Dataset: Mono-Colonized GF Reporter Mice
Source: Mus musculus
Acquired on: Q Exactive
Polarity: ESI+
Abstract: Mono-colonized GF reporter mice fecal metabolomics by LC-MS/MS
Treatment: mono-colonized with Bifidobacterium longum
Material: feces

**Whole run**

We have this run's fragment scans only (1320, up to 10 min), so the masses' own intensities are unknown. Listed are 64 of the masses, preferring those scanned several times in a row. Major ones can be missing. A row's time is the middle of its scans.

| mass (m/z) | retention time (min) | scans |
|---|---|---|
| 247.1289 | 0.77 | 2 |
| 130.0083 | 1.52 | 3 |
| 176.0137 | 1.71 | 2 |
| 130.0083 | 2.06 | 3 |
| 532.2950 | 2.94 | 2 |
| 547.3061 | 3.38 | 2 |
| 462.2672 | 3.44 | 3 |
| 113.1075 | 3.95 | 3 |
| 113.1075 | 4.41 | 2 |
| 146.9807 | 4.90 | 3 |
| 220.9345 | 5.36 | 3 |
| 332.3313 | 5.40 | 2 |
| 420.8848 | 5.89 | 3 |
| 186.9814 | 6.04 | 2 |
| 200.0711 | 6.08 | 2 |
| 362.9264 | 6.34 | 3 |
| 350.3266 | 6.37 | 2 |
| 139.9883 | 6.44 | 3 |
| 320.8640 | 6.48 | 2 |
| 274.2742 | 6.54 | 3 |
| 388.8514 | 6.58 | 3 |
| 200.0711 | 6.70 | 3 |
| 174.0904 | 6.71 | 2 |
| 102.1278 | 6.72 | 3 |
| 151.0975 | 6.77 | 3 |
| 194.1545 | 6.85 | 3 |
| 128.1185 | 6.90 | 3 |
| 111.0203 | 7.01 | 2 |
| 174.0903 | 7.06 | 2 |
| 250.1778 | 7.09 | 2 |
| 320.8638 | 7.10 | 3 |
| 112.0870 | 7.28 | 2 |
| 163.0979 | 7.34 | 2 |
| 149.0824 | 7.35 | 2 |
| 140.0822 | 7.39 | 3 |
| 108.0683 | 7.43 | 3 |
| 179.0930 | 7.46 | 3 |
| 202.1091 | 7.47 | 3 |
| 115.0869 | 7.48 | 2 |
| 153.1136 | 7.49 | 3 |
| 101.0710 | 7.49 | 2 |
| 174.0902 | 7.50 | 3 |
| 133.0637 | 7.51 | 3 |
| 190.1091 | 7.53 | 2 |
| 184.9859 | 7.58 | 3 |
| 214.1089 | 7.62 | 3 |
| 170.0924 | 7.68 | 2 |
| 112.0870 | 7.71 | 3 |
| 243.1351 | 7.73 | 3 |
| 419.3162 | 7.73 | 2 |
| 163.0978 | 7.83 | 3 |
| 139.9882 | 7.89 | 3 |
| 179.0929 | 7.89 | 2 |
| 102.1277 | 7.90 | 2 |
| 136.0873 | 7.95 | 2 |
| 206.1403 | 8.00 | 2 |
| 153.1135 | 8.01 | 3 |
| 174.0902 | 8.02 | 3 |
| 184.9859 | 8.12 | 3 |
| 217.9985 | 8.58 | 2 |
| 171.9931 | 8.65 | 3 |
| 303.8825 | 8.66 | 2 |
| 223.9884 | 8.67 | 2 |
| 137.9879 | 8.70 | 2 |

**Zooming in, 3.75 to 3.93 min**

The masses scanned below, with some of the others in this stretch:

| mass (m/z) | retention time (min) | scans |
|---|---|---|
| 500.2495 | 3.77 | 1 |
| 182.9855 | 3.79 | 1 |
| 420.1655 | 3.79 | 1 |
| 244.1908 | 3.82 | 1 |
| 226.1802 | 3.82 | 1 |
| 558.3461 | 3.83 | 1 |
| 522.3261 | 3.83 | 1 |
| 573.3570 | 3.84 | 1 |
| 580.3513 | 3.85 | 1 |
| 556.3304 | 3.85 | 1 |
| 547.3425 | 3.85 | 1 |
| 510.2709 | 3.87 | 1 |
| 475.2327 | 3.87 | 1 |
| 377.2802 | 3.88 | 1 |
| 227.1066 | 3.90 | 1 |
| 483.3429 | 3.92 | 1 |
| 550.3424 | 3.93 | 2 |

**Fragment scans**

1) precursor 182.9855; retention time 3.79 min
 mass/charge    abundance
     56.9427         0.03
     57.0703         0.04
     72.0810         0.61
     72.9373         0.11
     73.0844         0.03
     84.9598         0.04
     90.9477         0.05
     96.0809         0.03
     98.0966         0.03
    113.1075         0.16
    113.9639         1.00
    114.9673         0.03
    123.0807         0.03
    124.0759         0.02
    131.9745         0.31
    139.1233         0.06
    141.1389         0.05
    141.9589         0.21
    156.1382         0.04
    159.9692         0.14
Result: Likely iron adduct ion: FeC5H7N2O2+. Estimated probability 0.82.

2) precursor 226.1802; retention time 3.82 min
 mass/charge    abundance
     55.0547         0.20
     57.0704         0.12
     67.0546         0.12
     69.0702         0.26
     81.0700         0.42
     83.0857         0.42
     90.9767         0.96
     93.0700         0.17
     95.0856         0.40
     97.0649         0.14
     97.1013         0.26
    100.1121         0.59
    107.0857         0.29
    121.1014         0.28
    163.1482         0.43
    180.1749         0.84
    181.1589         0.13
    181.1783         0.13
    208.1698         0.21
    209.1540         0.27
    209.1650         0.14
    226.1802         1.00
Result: Tentative composition C13H24NO2+. Estimated probability 0.88.
Peak assignments: 226.1802 = C13H24NO2+ (precursor) | 209.1540 = C13H21O2+ | 208.1698 = C13H22NO+ | 181.1589 = C12H21O+ | 180.1749 = C12H22N+ | 163.1482 = C12H19+ | 121.1014 = C9H13+ | 107.0857 = C8H11+ | 100.1121 = C6H14N+ | 97.1013 = C7H13+ | 97.0649 = C6H9O+ | 95.0856 = C7H11+ | 93.0700 = C7H9+ | 83.0857 = C6H11+ | 81.0700 = C6H9+ | 69.0702 = C5H9+ | 67.0546 = C5H7+ | 57.0704 = C4H9+ | 55.0547 = C4H7+

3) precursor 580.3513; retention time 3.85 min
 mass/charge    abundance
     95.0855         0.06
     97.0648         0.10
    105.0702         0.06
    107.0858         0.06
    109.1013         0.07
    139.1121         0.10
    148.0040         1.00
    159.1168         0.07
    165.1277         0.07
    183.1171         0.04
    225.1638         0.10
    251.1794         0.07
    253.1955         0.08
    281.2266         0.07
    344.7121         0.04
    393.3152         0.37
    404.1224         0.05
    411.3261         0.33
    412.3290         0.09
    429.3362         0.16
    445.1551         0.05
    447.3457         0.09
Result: Fragments with one fitting formula: 165.1277 C11H17O+, 159.1168 C12H15+, 139.1121 C9H15O+, 109.1013 C8H13+, 107.0858 C8H11+, 105.0702 C8H9+, 97.0648 C6H9O+, 95.0855 C7H11+.

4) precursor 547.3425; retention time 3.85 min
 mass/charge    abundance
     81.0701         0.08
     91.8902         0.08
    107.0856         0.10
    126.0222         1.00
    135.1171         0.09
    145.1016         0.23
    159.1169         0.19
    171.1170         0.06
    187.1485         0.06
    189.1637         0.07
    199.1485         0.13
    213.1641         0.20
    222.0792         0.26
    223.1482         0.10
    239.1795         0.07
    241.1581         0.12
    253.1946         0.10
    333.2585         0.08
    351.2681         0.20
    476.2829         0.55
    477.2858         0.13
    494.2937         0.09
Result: Ion C27H51N2O7S+, likely [M+NH4]+ of C27H47NO7S; structure open. Estimated probability 0.85.
Peak assignments: 494.2937 = C27H44NO5S+ | 476.2829 = C27H42NO4S+ | 253.1946 = C19H25+ | 241.1581 = C17H21O+ | 239.1795 = C18H23+ | 222.0792 = C8H16NO4S+ | 213.1641 = C16H21+ | 199.1485 = C15H19+ | 189.1637 = C14H21+ | 187.1485 = C14H19+ | 171.1170 = C13H15+ | 159.1169 = C12H15+ | 145.1016 = C11H13+ | 135.1171 = C10H15+ | 126.0222 = C2H8NO3S+ | 107.0856 = C8H11+ | 81.0701 = C6H9+
Chance of each structure for C27H47NO7S [M+NH4]+: CC(CCCC(=O)NCCS(=O)(=O)O)C1CCC2C3C(O)CC4CC(O)CCC4(C)C3CC(O)C12C (in silico) (12%) | none of these (88%)

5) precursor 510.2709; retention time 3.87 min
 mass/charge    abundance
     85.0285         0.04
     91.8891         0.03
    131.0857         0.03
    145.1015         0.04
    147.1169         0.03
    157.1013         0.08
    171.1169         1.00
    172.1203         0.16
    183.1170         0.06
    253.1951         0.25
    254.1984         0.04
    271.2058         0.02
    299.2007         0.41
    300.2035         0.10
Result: Tentative composition C26H40NO9+. Estimated probability 0.58.
Peak assignments: 299.2007 = C20H27O2+ | 253.1951 = C19H25+ | 183.1170 = C14H15+ | 171.1169 = C13H15+ | 157.1013 = C12H13+ | 145.1015 = C11H13+

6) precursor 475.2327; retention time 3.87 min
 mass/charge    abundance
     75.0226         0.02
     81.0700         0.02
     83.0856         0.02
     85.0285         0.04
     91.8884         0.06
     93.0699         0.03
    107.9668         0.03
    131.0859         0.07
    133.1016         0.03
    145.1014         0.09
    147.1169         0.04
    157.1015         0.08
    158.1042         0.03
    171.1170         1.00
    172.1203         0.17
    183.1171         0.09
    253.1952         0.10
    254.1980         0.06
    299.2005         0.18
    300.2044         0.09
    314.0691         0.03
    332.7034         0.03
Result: Ion C26H35O8+, likely [M+H]+ of C26H34O8; structure open. Estimated probability 0.89.
Peak assignments: 299.2005 = C20H27O2+ | 253.1952 = C19H25+ | 183.1171 = C14H15+ | 171.1170 = C13H15+ | 157.1015 = C12H13+ | 145.1014 = C11H13+ | 131.0859 = C10H11+ | 85.0285 = C4H5O2+

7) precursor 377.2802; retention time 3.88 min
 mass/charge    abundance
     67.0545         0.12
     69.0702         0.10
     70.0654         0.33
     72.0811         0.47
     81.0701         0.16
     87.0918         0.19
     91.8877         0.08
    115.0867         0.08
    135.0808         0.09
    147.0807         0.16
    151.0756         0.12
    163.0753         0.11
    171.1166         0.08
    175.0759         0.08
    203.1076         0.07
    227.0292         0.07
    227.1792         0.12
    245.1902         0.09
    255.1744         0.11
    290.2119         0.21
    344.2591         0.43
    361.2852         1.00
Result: The ion is C22H37N2O3+. Estimated probability 0.92.
Peak assignments: 290.2119 = C18H28NO2+ | 245.1902 = C17H25O+ | 227.1792 = C17H23+ | 203.1076 = C13H15O2+ | 175.0759 = C11H11O2+ | 171.1166 = C13H15+ | 163.0753 = C10H11O2+ | 151.0756 = C9H11O2+ | 147.0807 = C10H11O+ | 135.0808 = C9H11O+ | 115.0867 = C5H11N2O+ | 87.0918 = C4H11N2+ | 81.0701 = C6H9+ | 72.0811 = C4H10N+ | 70.0654 = C4H8N+ | 69.0702 = C5H9+ | 67.0545 = C5H7+

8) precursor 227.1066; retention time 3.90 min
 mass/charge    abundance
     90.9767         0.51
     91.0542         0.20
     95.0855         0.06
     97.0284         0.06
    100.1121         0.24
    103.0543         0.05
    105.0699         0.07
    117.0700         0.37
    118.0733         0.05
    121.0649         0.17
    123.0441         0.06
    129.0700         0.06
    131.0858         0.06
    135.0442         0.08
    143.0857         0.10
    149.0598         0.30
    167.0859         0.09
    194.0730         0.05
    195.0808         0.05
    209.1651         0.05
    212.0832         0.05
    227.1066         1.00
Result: Ion C15H15O2+, likely [M+H]+ of C15H14O2; structure open. Estimated probability 0.72.
Peak assignments: 227.1066 = C15H15O2+ (precursor) | 195.0808 = C14H11O+ | 167.0859 = C13H11+ | 149.0598 = C9H9O2+ | 143.0857 = C11H11+ | 135.0442 = C8H7O2+ | 131.0858 = C10H11+ | 129.0700 = C10H9+ | 123.0441 = C7H7O2+ | 121.0649 = C8H9O+ | 117.0700 = C9H9+ | 105.0699 = C8H9+ | 103.0543 = C8H7+ | 97.0284 = C5H5O2+ | 95.0855 = C7H11+ | 91.0542 = C7H7+
Chance of each structure for C15H14O2 [M+H]+: Pinosylvin methyl ether, COc1cc(O)cc(C=Cc2ccccc2)c1 (47%) | none of these (53%)

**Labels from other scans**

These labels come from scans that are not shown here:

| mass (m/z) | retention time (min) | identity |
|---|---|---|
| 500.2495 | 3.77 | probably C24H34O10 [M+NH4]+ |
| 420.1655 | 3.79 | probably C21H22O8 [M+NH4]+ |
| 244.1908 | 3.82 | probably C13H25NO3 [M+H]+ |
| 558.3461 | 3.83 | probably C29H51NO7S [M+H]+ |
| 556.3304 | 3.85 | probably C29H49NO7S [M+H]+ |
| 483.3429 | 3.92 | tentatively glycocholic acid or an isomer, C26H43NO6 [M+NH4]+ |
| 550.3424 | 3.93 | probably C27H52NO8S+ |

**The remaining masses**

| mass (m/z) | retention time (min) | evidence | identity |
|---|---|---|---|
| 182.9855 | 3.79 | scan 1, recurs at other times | probably an iron adduct ion (perhaps background, or a peak's tail) |
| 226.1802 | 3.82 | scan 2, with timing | probably [M+H-H2O]+ of the molecule that gives 244.1908 (C13H25NO3) |
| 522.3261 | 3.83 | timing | probably [M+H-2H2O]+ of the molecule that gives 558.3461 (C29H51NO7S) |
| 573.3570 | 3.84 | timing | probably [M+NH4]+ of the molecule that gives 556.3304 (C29H49NO7S) |
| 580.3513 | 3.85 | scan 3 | no label |
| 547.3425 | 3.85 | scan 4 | probably C27H47NO7S [M+NH4]+ |
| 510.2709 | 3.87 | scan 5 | tentatively C26H40NO9+ |
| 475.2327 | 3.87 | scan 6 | probably C26H34O8 [M+H]+ |
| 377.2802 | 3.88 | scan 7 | C22H37N2O3+ |
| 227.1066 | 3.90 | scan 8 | probably C15H14O2 [M+H]+ |

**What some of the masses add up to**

- At 3.82 min, 2 masses probably come from one molecule, C13H25NO3: 244.1908 [M+H]+ and 226.1802 [M+H-H2O]+.
- At 3.83 min, 2 masses probably come from one molecule, C29H51NO7S: 558.3461 [M+H]+ and 522.3261 [M+H-2H2O]+.
- At 3.85 min, 2 masses probably come from one molecule, C29H49NO7S: 556.3304 [M+H]+ and 573.3570 [M+NH4]+.